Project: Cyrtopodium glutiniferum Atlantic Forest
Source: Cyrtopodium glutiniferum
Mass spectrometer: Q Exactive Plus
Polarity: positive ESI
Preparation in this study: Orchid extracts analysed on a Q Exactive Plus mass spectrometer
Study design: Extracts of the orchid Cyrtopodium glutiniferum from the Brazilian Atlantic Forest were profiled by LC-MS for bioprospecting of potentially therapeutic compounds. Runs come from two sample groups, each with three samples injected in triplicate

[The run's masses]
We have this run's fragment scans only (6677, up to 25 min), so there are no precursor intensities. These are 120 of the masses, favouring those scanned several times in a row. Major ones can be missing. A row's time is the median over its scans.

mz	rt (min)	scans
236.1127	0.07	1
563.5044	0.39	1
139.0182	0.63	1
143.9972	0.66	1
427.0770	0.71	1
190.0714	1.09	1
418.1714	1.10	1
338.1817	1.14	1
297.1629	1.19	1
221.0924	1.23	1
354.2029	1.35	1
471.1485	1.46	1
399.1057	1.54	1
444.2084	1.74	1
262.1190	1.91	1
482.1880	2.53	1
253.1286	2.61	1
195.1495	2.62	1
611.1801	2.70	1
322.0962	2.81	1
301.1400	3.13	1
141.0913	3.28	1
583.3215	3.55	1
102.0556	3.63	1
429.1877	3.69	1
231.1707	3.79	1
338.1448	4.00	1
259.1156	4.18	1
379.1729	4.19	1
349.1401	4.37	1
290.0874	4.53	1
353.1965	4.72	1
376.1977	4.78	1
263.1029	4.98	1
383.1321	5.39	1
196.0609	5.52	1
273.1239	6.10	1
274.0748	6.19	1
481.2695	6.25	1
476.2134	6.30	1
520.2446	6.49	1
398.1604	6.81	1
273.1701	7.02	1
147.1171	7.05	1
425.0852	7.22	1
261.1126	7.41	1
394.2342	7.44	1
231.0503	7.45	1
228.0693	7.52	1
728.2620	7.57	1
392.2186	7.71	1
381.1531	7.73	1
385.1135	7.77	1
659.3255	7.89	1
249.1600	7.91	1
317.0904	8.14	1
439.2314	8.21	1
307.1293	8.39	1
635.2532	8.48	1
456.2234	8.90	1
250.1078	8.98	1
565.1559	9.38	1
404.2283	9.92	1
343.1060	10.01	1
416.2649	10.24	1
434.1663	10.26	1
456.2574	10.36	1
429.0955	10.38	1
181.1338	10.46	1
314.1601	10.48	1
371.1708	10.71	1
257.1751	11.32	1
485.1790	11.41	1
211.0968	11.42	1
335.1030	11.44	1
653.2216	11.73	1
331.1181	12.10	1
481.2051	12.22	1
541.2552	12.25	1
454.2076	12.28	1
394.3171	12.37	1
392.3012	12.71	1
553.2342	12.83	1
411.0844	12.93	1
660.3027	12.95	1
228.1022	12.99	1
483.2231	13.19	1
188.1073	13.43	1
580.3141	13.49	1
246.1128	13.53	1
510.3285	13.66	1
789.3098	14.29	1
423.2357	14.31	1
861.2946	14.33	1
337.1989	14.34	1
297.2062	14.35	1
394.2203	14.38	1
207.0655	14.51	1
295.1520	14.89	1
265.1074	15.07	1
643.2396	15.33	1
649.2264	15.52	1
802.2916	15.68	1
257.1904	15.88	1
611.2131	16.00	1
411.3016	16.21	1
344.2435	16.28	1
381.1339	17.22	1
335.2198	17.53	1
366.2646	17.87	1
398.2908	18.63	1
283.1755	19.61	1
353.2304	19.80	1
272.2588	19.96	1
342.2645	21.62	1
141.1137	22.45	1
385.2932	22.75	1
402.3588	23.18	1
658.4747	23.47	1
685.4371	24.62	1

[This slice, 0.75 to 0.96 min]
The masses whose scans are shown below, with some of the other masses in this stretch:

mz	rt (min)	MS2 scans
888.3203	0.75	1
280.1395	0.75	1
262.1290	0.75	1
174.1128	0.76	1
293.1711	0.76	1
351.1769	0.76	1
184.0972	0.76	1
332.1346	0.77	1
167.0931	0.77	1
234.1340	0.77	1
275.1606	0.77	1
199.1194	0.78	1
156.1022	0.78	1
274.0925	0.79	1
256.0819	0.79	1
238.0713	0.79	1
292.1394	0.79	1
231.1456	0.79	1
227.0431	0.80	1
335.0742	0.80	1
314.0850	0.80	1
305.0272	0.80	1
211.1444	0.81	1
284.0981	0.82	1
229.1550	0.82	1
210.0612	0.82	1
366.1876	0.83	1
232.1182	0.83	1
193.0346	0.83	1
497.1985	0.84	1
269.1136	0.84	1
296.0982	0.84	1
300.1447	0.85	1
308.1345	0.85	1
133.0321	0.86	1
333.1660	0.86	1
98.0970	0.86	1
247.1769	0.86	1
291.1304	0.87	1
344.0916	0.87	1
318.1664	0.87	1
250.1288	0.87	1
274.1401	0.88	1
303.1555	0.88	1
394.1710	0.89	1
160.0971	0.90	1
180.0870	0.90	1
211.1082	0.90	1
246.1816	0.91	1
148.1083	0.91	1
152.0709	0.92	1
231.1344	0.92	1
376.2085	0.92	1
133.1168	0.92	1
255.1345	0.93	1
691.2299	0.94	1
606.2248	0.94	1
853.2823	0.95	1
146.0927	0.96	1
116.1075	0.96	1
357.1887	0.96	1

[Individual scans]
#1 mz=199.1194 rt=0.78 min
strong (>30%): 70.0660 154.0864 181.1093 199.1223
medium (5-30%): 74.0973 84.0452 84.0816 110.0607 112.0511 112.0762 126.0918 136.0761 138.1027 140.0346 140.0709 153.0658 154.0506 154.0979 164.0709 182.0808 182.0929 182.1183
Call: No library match. Formula: undetermined. Neutral losses: NH3 to 182.0929, H2O to 181.1093, CH3NO to 154.0979. By mass alone: 154.0979 C7H12N3O+, 140.0709 C7H10NO2+, 126.0918 C7H12NO+, 112.0762 C6H10NO+, 112.0511 C4H6N3O+, 110.0607 C6H8NO+, 84.0816 C5H10N+, 84.0452 C4H6NO+, 74.0973 C4H12N+, 70.0660 C4H8N+.

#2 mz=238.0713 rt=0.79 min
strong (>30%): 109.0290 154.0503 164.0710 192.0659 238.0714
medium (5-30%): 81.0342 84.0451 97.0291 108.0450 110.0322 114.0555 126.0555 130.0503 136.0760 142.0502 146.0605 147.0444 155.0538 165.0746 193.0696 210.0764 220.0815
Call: Ion C11H12NO5+, likely [M+H]+ of C11H11NO5; structure open. (p = 0.79).
Peaks:
238.0714: C11H12NO5+ (precursor)
210.0764: C10H12NO4+ (loss of CO)
192.0659: C10H10NO3+ (loss of CH2O2)
164.0710: C9H10NO2+ (loss of C2H2O3)
154.0503: C7H8NO3+ (loss of C4H4O2)
147.0444: C9H7O2+ (loss of C2H5NO3)
146.0605: C9H8NO+ (loss of C2H4O4)
142.0502: C6H8NO3+ (loss of C5H4O2)
136.0760: C8H10NO+ (loss of C3H2O4)
130.0503: C5H8NO3+ (loss of C6H4O2)
126.0555: C6H8NO2+ (loss of C5H4O3)
114.0555: C5H8NO2+ (loss of C6H4O3)
109.0290: C6H5O2+ (loss of C5H7NO3)
108.0450: C6H6NO+ (loss of C5H6O4)
97.0291: C5H5O2+ (loss of C6H7NO3)
84.0451: C4H6NO+ (loss of C7H6O4)
81.0342: C5H5O+ (loss of C6H7NO4)
Candidates for C11H11NO5 [M+H]+, with the chance of each:
O=C(CN1C(=O)CCC1C(=O)O)c1ccco1 (38%)
something else (62%)

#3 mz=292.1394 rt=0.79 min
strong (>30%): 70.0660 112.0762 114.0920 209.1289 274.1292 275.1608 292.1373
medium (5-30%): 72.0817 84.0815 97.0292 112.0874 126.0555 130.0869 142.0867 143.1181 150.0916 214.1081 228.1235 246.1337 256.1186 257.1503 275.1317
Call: Ion C12H22NO7+, likely [M+H]+ of C12H21NO7; structure open. (p = 0.87).
Peaks:
292.1373: C12H22NO7+ (precursor)
274.1292: C12H20NO6+ (loss of H2O)
256.1186: C12H18NO5+ (loss of 2 H2O)
228.1235: C11H18NO4+ (loss of CH2O2 + H2O)
214.1081: C10H16NO4+ (loss of C2H6O3)
150.0916: C9H12NO+
142.0867: C7H12NO2+ (loss of C5H10O5)
130.0869: C6H12NO2+ (loss of C6H10O5)
126.0555: C6H8NO2+ (loss of C6H14O5)
114.0920: C6H12NO+ (loss of C6H10O6)
112.0762: C6H10NO+ (loss of C6H12O6)
97.0292: C5H5O2+ (loss of C7H17NO5)
84.0815: C5H10N+
72.0817: C4H10N+
70.0660: C4H8N+

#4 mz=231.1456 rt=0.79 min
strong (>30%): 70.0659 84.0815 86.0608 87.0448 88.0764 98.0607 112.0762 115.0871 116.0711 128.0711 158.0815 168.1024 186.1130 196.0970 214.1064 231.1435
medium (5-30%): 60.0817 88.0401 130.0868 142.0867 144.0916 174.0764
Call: Ion formula probably C9H19N4O3+. The call may need more than this one scan. (p = 0.75).
Peaks:
158.0815: C7H12NO3+ (loss of C2H7N3)
142.0867: C7H12NO2+ (loss of C2H7N3O)
130.0868: C6H12NO2+ (loss of C3H7N3O)
128.0711: C6H10NO2+ (loss of C3H9N3O)
116.0711: C5H10NO2+ (loss of C4H9N3O)
115.0871: C5H11N2O+ (loss of C4H8N2O2)
112.0762: C6H10NO+ (loss of C3H9N3O2)
98.0607: C5H8NO+ (loss of C4H11N3O2)
88.0764: C4H10NO+ (loss of C5H9N3O2)
88.0401: C3H6NO2+ (loss of C6H13N3O)
87.0448: C4H7O2+ (loss of C5H12N4O)
86.0608: C4H8NO+ (loss of C5H11N3O2)
84.0815: C5H10N+ (loss of C4H9N3O3)
70.0659: C4H8N+ (loss of C5H11N3O3)
60.0817: C3H10N+ (loss of C6H9N3O3)

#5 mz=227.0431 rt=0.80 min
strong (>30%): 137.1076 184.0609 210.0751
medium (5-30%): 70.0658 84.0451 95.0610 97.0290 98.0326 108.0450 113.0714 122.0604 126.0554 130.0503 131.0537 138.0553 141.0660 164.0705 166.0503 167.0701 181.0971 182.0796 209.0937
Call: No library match. Formula: undetermined. By mass alone: 166.0503 C8H8NO3+, 130.0503 C5H8NO3+, 113.0714 C5H9N2O+, 108.0450 C6H6NO+, 97.0290 C5H5O2+, 84.0451 C4H6NO+, 70.0658 C4H8N+.

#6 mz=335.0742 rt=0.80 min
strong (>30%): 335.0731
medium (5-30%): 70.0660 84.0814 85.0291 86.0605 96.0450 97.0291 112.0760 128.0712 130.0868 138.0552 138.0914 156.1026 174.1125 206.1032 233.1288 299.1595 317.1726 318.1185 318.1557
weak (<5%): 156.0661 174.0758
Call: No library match. Formula: undetermined. By mass alone: 156.1026 C8H14NO2+, 156.0661 C7H10NO3+, 138.0552 C7H8NO2+, 130.0868 C6H12NO2+, 128.0712 C6H10NO2+, 112.0760 C6H10NO+, 97.0291 C5H5O2+, 96.0450 C5H6NO+, 86.0605 C4H8NO+, 85.0291 C4H5O2+, 84.0814 C5H10N+, 70.0660 C4H8N+.

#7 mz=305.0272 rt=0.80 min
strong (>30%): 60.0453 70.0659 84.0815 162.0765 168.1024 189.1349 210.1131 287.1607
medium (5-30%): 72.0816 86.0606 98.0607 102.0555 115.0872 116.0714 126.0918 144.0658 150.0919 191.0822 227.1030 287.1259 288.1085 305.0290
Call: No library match. Formula: undetermined. By mass alone: 102.0555 C4H8NO2+, 98.0607 C5H8NO+, 86.0606 C4H8NO+, 84.0815 C5H10N+, 72.0816 C4H10N+, 70.0659 C4H8N+.

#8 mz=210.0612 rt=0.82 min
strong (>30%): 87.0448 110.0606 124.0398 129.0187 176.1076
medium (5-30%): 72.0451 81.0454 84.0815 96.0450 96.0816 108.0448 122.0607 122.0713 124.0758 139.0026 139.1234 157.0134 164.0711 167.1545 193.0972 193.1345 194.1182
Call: The ion is C6H12NO7+. A better scan would help confirm this.

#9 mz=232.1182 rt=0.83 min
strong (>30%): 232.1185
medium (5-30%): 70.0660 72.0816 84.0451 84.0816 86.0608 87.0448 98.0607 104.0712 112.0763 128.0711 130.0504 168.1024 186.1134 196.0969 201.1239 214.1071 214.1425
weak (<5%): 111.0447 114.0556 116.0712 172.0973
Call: The ion is C10H18NO5+. (p = 1.00).
Peaks:
232.1185: C10H18NO5+ (precursor)
196.0969: C10H14NO3+ (loss of 2 H2O)
186.1134: C9H16NO3+ (loss of CH2O2)
172.0973: C8H14NO3+ (loss of C2H4O2)
168.1024: C9H14NO2+ (loss of CH2O2 + H2O)
130.0504: C5H8NO3+ (loss of C5H10O2)
128.0711: C6H10NO2+ (loss of C4H8O3)
116.0712: C5H10NO2+ (loss of C5H8O3)
114.0556: C5H8NO2+ (loss of C5H10O3)
112.0763: C6H10NO+ (loss of C4H8O4)
111.0447: C6H7O2+ (loss of C4H11NO3)
104.0712: C4H10NO2+ (loss of C6H8O3)
98.0607: C5H8NO+ (loss of C5H10O4)
87.0448: C4H7O2+ (loss of C6H11NO3)
86.0608: C4H8NO+ (loss of C6H10O4)
84.0816: C5H10N+ (loss of C5H8O5)
84.0451: C4H6NO+ (loss of C6H12O4)
72.0816: C4H10N+ (loss of C6H8O5)
70.0660: C4H8N+ (loss of C6H10O5)

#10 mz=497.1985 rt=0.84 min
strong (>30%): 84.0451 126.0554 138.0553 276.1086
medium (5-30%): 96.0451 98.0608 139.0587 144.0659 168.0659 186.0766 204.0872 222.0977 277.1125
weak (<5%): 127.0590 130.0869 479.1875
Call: Putatively (NAG)(NAM)-None (C19H32N2O13, [M+H]+): CC(=O)NC1C(OC2C(CO)OC(O)C(NC(C)=O)C2OC(C)C(=O)O)OC(CO)C(O)C1O.
Peaks:
276.1086: C11H18NO7+ (*C1C(CO)OC(O)C(NC(C)=O)C1OC(C)C(=O)O)
204.0872: C8H14NO5+ HexNAc oxonium
186.0766: C8H12NO4+
168.0659: C8H10NO3+
144.0659: C6H10NO3+
138.0553: C7H8NO2+
126.0554: C6H8NO2+
98.0608: C5H8NO+
84.0451: C4H6NO+

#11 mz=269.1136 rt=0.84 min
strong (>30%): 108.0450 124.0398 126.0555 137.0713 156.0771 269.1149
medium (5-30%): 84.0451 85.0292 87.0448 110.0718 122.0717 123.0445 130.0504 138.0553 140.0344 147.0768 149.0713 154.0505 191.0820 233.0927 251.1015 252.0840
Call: Ion formula probably C12H17N2O5+. (p = 0.79).
Peaks:
269.1149: C12H17N2O5+ (precursor)
233.0927: C12H13N2O3+ (loss of 2 H2O)
191.0820: C10H11N2O2+ (loss of C2H6O3)
154.0505: C7H8NO3+ (loss of C5H9NO2)
149.0713: C8H9N2O+ (loss of C4H8O4)
147.0768: C5H11N2O3+ (loss of C7H6O2)
140.0344: C6H6NO3+ (loss of C6H11NO2)
138.0553: C7H8NO2+ (loss of C5H9NO3)
137.0713: C7H9N2O+ (loss of C5H8O4)
130.0504: C5H8NO3+ (loss of C7H9NO2)
126.0555: C6H8NO2+ (loss of C6H9NO3)
124.0398: C6H6NO2+ (loss of C6H11NO3)
123.0445: C7H7O2+ (loss of C5H10N2O3)
108.0450: C6H6NO+ (loss of C6H11NO4)
87.0448: C4H7O2+ (loss of C8H10N2O3)
85.0292: C4H5O2+ (loss of C8H12N2O3)
84.0451: C4H6NO+ (loss of C8H11NO4)

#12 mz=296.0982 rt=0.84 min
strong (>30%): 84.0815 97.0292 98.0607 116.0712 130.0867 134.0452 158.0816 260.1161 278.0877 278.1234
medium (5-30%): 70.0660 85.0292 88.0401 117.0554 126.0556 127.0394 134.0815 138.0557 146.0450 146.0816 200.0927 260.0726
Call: Ion formula probably C10H18NO9+. (p = 0.57).
Peaks:
278.0877: C10H16NO8+ (loss of H2O)
200.0927: C9H14NO4+ (loss of CH4O5)
158.0816: C7H12NO3+ (loss of C3H6O6)
146.0816: C6H12NO3+ (loss of C4H6O6)
146.0450: C5H8NO4+ (loss of C5H10O5)
138.0557: C7H8NO2+
134.0815: C5H12NO3+ (loss of C5H6O6)
134.0452: C4H8NO4+ (loss of C6H10O5)
130.0867: C6H12NO2+ (loss of C4H6O7)
127.0394: C6H7O3+ (loss of C4H11NO6)
126.0556: C6H8NO2+ (loss of C4H10O7)
117.0554: C5H9O3+ (loss of C5H9NO6)
116.0712: C5H10NO2+ (loss of C5H8O7)
98.0607: C5H8NO+ (loss of C5H10O8)
97.0292: C5H5O2+ (loss of C5H13NO7)
88.0401: C3H6NO2+
85.0292: C4H5O2+
84.0815: C5H10N+
70.0660: C4H8N+
Candidates for C10H17NO9 [M+H]+, with the chance of each:
O=C(O)CC(NCC(=O)C(O)C(O)C(O)CO)C(=O)O (11%)
O=C(O)CC(NCC1(O)OC(CO)C(O)C1O)C(=O)O (9%)
malyl alpha-glucosaminide, NC1C(OC(CC(=O)O)C(=O)O)OC(CO)C(O)C1O (6%)
something else (74%)

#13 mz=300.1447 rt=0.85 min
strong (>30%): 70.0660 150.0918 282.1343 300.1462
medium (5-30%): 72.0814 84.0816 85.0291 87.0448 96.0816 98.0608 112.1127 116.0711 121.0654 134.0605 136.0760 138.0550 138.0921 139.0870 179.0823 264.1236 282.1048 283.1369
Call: Ion C14H22NO6+, likely [M+H]+ of C14H21NO6; structure open. (p = 0.88).
Peaks:
300.1462: C14H22NO6+ (precursor)
282.1343: C14H20NO5+ (loss of H2O)
264.1236: C14H18NO4+ (loss of 2 H2O)
150.0918: C9H12NO+ (loss of C5H10O5)
138.0921: C8H12NO+ (loss of C6H10O5)
138.0550: C7H8NO2+ (loss of C7H14O4)
136.0760: C8H10NO+ (loss of C6H12O5)
134.0605: C8H8NO+ (loss of C6H14O5)
121.0654: C8H9O+ (loss of C6H13NO5)
116.0711: C5H10NO2+ (loss of C9H12O4)
112.1127: C7H14N+ (loss of C7H8O6)
98.0608: C5H8NO+
96.0816: C6H10N+
87.0448: C4H7O2+
85.0291: C4H5O2+
84.0816: C5H10N+
72.0814: C4H10N+
70.0660: C4H8N+

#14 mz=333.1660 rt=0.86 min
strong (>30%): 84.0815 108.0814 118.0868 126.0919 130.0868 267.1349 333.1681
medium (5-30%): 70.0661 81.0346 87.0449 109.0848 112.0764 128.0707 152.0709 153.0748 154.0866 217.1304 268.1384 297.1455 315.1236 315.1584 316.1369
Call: The ion is C14H25N2O7+. (p = 0.91).
Peaks:
333.1681: C14H25N2O7+ (precursor)
297.1455: C14H21N2O5+ (loss of 2 H2O)
267.1349: C13H19N2O4+
154.0866: C8H12NO2+ (loss of C6H13NO5)
152.0709: C8H10NO2+ (loss of C6H15NO5)
130.0868: C6H12NO2+
128.0707: C6H10NO2+
126.0919: C7H12NO+
118.0868: C5H12NO2+
112.0764: C6H10NO+
108.0814: C7H10N+
87.0449: C4H7O2+
84.0815: C5H10N+
81.0346: C5H5O+
70.0661: C4H8N+

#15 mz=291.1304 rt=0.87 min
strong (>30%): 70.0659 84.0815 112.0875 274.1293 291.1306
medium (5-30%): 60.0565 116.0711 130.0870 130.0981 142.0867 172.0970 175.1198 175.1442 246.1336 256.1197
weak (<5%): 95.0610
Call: Ion C10H19N4O6+, likely [M+H]+ of C10H18N4O6; structure open. (p = 0.96).
Peaks:
291.1306: C10H19N4O6+ (precursor)
274.1293: C10H18N4O5+•
175.1442: C8H19N2O2+ (loss of C2N2O4)
175.1198: C6H15N4O2+ (loss of C4H4O4)
172.0970: C8H14NO3+ (loss of C2H5N3O3)
142.0867: C7H12NO2+ (loss of C3H7N3O4)
130.0981: C5H12N3O+ (loss of C5H7NO5)
130.0870: C6H12NO2+ (loss of C4H7N3O4)
116.0711: C5H10NO2+ (loss of C5H9N3O4)
112.0875: C5H10N3+ (loss of C5H9NO6)
95.0610: C5H7N2+ (loss of C5H12N2O6)
84.0815: C5H10N+
70.0659: C4H8N+
Candidates for C10H18N4O6 [M+H]+, with the chance of each:
Argininosuccinic acid, N=C(NCCCC(N)C(=O)O)NC(CC(=O)O)C(=O)O (16%)
N2-(3-Carboxy-2-hydroxy-1-oxopropyl)arginine, N=C(N)NCCCC(NC(=O)C(O)CC(=O)O)C(=O)O (8%)
N=C(N)NCCCC(NC(=O)CC(O)C(=O)O)C(=O)O (7%)
something else (69%)

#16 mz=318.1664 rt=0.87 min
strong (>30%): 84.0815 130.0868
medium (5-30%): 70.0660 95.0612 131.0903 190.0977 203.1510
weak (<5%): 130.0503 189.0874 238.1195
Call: Ion formula probably C13H24N3O6+. (p = 0.65).
Peaks:
238.1195: C11H16N3O3+
190.0977: C10H12N3O+
189.0874: C7H13N2O4+ (loss of C6H11NO2)
130.0868: C6H12NO2+ (loss of C7H12N2O4)
130.0503: C5H8NO3+ (loss of C8H16N2O3)
95.0612: C5H7N2+
84.0815: C5H10N+
70.0660: C4H8N+

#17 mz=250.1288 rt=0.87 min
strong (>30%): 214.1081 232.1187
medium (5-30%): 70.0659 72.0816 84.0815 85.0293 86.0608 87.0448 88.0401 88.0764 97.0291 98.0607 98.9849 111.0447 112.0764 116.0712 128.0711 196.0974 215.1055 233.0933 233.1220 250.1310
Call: Ion C10H20NO6+, likely [M+H]+ of C10H19NO6; structure open. (p = 0.89).
Peaks:
250.1310: C10H20NO6+ (precursor)
232.1187: C10H18NO5+ (loss of H2O)
214.1081: C10H16NO4+ (loss of 2 H2O)
196.0974: C10H14NO3+ (loss of 3 H2O)
128.0711: C6H10NO2+ (loss of C4H10O4)
116.0712: C5H10NO2+ (loss of C5H10O4)
112.0764: C6H10NO+ (loss of C4H10O5)
111.0447: C6H7O2+
98.0607: C5H8NO+ (loss of C5H12O5)
97.0291: C5H5O2+
88.0764: C4H10NO+ (loss of C6H10O5)
88.0401: C3H6NO2+ (loss of C7H14O4)
87.0448: C4H7O2+ (loss of C6H13NO4)
86.0608: C4H8NO+ (loss of C6H12O5)
85.0293: C4H5O2+ (loss of C6H15NO4)
84.0815: C5H10N+ (loss of C5H10O6)
72.0816: C4H10N+ (loss of C6H10O6)
70.0659: C4H8N+ (loss of C6H12O6)

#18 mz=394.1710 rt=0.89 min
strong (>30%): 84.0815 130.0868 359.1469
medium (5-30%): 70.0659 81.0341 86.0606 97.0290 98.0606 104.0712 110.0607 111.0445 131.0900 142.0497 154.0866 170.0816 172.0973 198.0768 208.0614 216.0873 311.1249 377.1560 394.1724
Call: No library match. Formula: undetermined. Neutral losses: C12H20O10 to 70.0659. By mass alone: 172.0973 C8H14NO3+, 170.0816 C8H12NO3+, 154.0866 C8H12NO2+, 130.0868 C6H12NO2+, 111.0445 C6H7O2+, 110.0607 C6H8NO+, 104.0712 C4H10NO2+, 98.0606 C5H8NO+, 97.0290 C5H5O2+, 86.0606 C4H8NO+, 84.0815 C5H10N+, 81.0341 C5H5O+, 70.0659 C4H8N+.

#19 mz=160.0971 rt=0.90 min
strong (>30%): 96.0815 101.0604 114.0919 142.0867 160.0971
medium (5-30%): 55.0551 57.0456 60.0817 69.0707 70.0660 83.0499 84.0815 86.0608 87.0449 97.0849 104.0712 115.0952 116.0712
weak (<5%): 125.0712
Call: Ion C7H14NO3+, likely [M+H]+ of C7H13NO3; structure open. (p = 0.94).
Peaks:
160.0971: C7H14NO3+ (precursor)
142.0867: C7H12NO2+ (loss of H2O)
116.0712: C5H10NO2+ (loss of C2H4O)
114.0919: C6H12NO+ (loss of CH2O2)
104.0712: C4H10NO2+ (loss of C3H4O)
101.0604: C5H9O2+ (loss of C2H5NO)
96.0815: C6H10N+ (loss of CH2O2 + H2O)
87.0449: C4H7O2+ (loss of C3H7NO)
86.0608: C4H8NO+ (loss of C3H6O2)
84.0815: C5H10N+ (loss of C2H4O3)
83.0499: C5H7O+ (loss of C2H7NO2)
70.0660: C4H8N+ (loss of C3H6O3)
69.0707: C5H9+ (loss of C2H5NO3)
60.0817: C3H10N+ (loss of C4H4O3)
55.0551: C4H7+ (loss of C3H7NO3)

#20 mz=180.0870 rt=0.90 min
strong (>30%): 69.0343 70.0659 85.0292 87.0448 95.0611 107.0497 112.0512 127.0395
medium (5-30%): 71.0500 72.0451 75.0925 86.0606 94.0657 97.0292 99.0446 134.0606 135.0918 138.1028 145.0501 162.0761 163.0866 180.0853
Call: The ion is C6H14NO5+. (p = 0.99).
Peaks:
162.0761: C6H12NO4+ (loss of H2O)
145.0501: C6H9O4+ (loss of H2O + NH3)
127.0395: C6H7O3+ (loss of 2 H2O + NH3)
99.0446: C5H7O2+
97.0292: C5H5O2+
87.0448: C4H7O2+ (loss of C2H7NO3)
86.0606: C4H8NO+ (loss of C2H6O4)
85.0292: C4H5O2+
72.0451: C3H6NO+ (loss of C3H8O4)
71.0500: C4H7O+ (loss of C2H7NO4)
70.0659: C4H8N+ (loss of C2H6O5)
69.0343: C4H5O+

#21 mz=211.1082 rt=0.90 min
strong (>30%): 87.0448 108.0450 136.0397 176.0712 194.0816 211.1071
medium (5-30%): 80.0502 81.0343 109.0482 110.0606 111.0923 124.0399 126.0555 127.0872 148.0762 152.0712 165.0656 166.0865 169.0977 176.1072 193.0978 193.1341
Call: The ion is C10H15N2O3+. (p = 0.99).
Peaks:
211.1071: C10H15N2O3+ (precursor)
194.0816: C10H12NO3+ (loss of NH3)
193.0978: C10H13N2O2+ (loss of H2O)
176.0712: C10H10NO2+ (loss of H2O + NH3)
169.0977: C8H13N2O2+ (loss of C2H2O)
166.0865: C9H12NO2+ (loss of CH3NO)
152.0712: C8H10NO2+ (loss of C2H5NO)
148.0762: C9H10NO+ (loss of CH5NO2)
136.0397: C7H6NO2+ (loss of C3H9NO)
127.0872: C6H11N2O+ (loss of C4H4O2)
126.0555: C6H8NO2+ (loss of C4H7NO)
124.0399: C6H6NO2+ (loss of C4H9NO)
111.0923: C6H11N2+ (loss of C4H4O3)
110.0606: C6H8NO+ (loss of C4H7NO2)
108.0450: C6H6NO+ (loss of C4H9NO2)
87.0448: C4H7O2+ (loss of C6H8N2O)
81.0343: C5H5O+ (loss of C5H10N2O2)
80.0502: C5H6N+ (loss of C5H9NO3)

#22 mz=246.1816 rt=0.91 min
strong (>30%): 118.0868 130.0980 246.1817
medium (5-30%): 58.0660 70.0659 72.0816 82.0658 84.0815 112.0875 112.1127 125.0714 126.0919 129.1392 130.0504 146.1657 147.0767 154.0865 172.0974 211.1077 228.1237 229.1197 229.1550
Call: Ion formula probably C11H24N3O3+. (p = 0.86).
Peaks:
246.1817: C11H24N3O3+ (precursor)
229.1550: C11H21N2O3+ (loss of NH3)
172.0974: C8H14NO3+ (loss of C3H10N2)
154.0865: C8H12NO2+
147.0767: C5H11N2O3+ (loss of C6H13N)
146.1657: C7H20N3+ (loss of C4H4O3)
130.0980: C5H12N3O+ (loss of C6H12O2)
130.0504: C5H8NO3+ (loss of C6H16N2)
129.1392: C7H17N2+ (loss of C4H7NO3)
126.0919: C7H12NO+ (loss of C4H12N2O2)
125.0714: C6H9N2O+
118.0868: C5H12NO2+ (loss of C6H12N2O)
112.1127: C7H14N+ (loss of C4H10N2O3)
112.0875: C5H10N3+ (loss of C6H14O3)
84.0815: C5H10N+ (loss of C6H14N2O3)
82.0658: C5H8N+ (loss of C6H16N2O3)
72.0816: C4H10N+ (loss of C7H14N2O3)
70.0659: C4H8N+ (loss of C7H16N2O3)
58.0660: C3H8N+ (loss of C8H16N2O3)

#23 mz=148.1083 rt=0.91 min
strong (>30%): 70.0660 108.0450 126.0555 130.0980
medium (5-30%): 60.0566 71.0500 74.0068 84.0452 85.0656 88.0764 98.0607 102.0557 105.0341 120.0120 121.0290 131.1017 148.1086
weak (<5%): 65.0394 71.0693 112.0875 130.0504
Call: Ion C5H14N3O2+, likely [M+H]+ of C5H13N3O2; structure open.

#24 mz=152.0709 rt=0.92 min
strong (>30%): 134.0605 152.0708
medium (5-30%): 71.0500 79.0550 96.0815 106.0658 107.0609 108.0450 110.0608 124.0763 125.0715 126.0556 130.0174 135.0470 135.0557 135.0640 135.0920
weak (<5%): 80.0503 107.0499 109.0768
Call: The ion is C8H10NO2+. (p = 1.00).
Peaks:
152.0708: C8H10NO2+ (precursor)
134.0605: C8H8NO+ (loss of H2O)
126.0556: C6H8NO2+ (loss of C2H2)
124.0763: C7H10NO+ (loss of CO)
110.0608: C6H8NO+ (loss of C2H2O)
108.0450: C6H6NO+ (loss of C2H4O)
107.0499: C7H7O+ (loss of CH3NO)
106.0658: C7H8N+ (loss of CH2O2)
96.0815: C6H10N+ (loss of C2O2)
80.0503: C5H6N+ (loss of C3H4O2)
79.0550: C6H7+ (loss of C2H3NO2)
71.0500: C4H7O+ (loss of C4H3NO)

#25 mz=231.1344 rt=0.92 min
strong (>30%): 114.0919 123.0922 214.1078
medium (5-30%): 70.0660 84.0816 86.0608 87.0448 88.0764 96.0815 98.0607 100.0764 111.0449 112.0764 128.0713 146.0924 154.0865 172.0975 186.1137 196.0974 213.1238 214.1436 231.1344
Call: The ion is C10H19N2O4+. (p = 0.98).
Peaks:
231.1344: C10H19N2O4+ (precursor)
214.1078: C10H16NO4+ (loss of NH3)
213.1238: C10H17N2O3+ (loss of H2O)
196.0974: C10H14NO3+ (loss of H2O + NH3)
186.1137: C9H16NO3+ (loss of CH3NO)
172.0975: C8H14NO3+ (loss of C2H5NO)
154.0865: C8H12NO2+ (loss of C2H7NO2)
128.0713: C6H10NO2+ (loss of C4H9NO2)
123.0922: C7H11N2+ (loss of C3H8O4)
114.0919: C6H12NO+ (loss of C4H7NO3)
112.0764: C6H10NO+ (loss of C4H9NO3)
111.0449: C6H7O2+ (loss of C4H12N2O2)
100.0764: C5H10NO+ (loss of C5H9NO3)
98.0607: C5H8NO+ (loss of C5H11NO3)
96.0815: C6H10N+ (loss of C4H9NO4)
88.0764: C4H10NO+ (loss of C6H9NO3)
87.0448: C4H7O2+ (loss of C6H12N2O2)
86.0608: C4H8NO+ (loss of C6H11NO3)
84.0816: C5H10N+ (loss of C5H9NO4)
70.0660: C4H8N+ (loss of C6H11NO4)

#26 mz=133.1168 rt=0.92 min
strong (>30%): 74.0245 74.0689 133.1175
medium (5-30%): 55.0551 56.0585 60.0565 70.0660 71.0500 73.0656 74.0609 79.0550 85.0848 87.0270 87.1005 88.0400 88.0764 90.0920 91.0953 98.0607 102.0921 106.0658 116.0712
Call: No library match. Formula: undetermined.

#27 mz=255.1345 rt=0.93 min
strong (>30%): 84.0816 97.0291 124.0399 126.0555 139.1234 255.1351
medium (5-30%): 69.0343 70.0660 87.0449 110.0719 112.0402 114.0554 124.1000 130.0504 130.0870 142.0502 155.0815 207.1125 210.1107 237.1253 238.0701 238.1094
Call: Ion C12H19N2O4+, likely [M+H]+ of C12H18N2O4; structure open. (p = 0.81).
Peaks:
255.1351: C12H19N2O4+ (precursor)
238.1094: C12H16NO4+ (loss of NH3)
237.1253: C12H17N2O3+ (loss of H2O)
155.0815: C7H11N2O2+ (loss of C5H8O2)
142.0502: C6H8NO3+ (loss of C6H11NO)
139.1234: C8H15N2+ (loss of C4H4O4)
130.0870: C6H12NO2+ (loss of C6H7NO2)
130.0504: C5H8NO3+ (loss of C7H11NO)
126.0555: C6H8NO2+ (loss of C6H11NO2)
124.0399: C6H6NO2+ (loss of C6H13NO2)
114.0554: C5H8NO2+ (loss of C7H11NO2)
112.0402: C5H6NO2+ (loss of C7H13NO2)
97.0291: C5H5O2+ (loss of C7H14N2O2)
87.0449: C4H7O2+ (loss of C8H12N2O2)
84.0816: C5H10N+ (loss of C7H9NO4)
70.0660: C4H8N+ (loss of C8H11NO4)
69.0343: C4H5O+ (loss of C8H14N2O3)
Candidates for C12H18N2O4 [M+H]+, with the chance of each:
Pyridosine, Cc1cc(=O)c(O)cn1CCCCC(N)C(=O)O (10%)
something else (90%)

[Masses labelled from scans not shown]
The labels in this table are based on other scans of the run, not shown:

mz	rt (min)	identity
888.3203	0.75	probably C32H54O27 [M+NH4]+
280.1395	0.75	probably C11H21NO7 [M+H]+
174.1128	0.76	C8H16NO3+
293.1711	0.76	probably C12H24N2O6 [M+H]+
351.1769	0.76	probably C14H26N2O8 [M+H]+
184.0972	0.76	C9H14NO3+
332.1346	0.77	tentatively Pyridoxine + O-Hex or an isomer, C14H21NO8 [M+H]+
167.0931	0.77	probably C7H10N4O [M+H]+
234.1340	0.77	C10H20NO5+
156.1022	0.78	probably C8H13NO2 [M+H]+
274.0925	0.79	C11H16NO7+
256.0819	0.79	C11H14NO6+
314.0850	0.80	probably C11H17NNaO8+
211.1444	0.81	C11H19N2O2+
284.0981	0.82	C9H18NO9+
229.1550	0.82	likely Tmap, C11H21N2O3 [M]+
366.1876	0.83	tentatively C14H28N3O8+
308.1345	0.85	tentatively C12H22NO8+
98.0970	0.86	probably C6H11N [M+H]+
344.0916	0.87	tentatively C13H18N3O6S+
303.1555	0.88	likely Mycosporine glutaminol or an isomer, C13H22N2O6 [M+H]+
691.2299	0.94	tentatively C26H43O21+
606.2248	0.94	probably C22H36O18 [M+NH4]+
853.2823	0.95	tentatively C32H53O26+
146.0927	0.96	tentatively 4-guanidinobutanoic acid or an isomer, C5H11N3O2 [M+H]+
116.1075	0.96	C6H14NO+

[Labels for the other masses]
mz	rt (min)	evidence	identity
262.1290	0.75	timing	probably [M+H-H2O]+ of the molecule that gives 280.1395 (C11H21NO7)
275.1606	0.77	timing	probably [M+H-H2O]+ of the molecule that gives 293.1711 (C12H24N2O6)
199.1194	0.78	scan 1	unlabelled
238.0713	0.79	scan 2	probably C11H11NO5 [M+H]+
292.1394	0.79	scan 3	probably C12H21NO7 [M+H]+
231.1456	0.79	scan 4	tentatively C9H19N4O3+
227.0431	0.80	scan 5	unlabelled
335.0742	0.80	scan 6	unlabelled
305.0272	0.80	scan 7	unlabelled
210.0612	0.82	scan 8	probably C6H12NO7+
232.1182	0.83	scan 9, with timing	probably [M+H-H2O]+ of the molecule that gives 250.1288 (C10H19NO6)
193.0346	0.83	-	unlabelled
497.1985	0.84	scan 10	putatively (NAG)(NAM)-None, C19H32N2O13 [M+H]+
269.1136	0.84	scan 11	tentatively C12H17N2O5+
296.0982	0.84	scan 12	tentatively C10H18NO9+
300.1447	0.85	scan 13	probably C14H21NO6 [M+H]+
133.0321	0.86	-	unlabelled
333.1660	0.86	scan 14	C14H25N2O7+
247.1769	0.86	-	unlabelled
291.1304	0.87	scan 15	probably C10H18N4O6 [M+H]+
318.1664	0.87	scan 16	tentatively C13H24N3O6+
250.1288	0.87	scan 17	probably C10H19NO6 [M+H]+
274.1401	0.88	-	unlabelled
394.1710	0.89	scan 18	unlabelled
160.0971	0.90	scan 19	probably C7H13NO3 [M+H]+
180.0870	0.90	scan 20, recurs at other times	C6H14NO5+ (perhaps background, or a peak's tail)
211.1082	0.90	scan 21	C10H15N2O3+
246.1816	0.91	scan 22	tentatively C11H24N3O3+
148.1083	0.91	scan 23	probably C5H13N3O2 [M+H]+
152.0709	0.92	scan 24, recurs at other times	C8H10NO2+ (perhaps background, or a peak's tail)
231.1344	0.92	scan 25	C10H19N2O4+
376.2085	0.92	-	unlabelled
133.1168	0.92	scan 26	unlabelled
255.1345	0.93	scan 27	probably C12H18N2O4 [M+H]+
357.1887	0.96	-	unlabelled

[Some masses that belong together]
- At 0.75 min, 2 masses probably come from one molecule, C11H21NO7: 280.1395 [M+H]+ and 262.1290 [M+H-H2O]+.
- At 0.76 min, 2 masses probably come from one molecule, C12H24N2O6: 293.1711 [M+H]+ and 275.1606 [M+H-H2O]+.
- At 0.87 min, 2 masses probably come from one molecule, C10H19NO6: 250.1288 [M+H]+ and 232.1182 [M+H-H2O]+.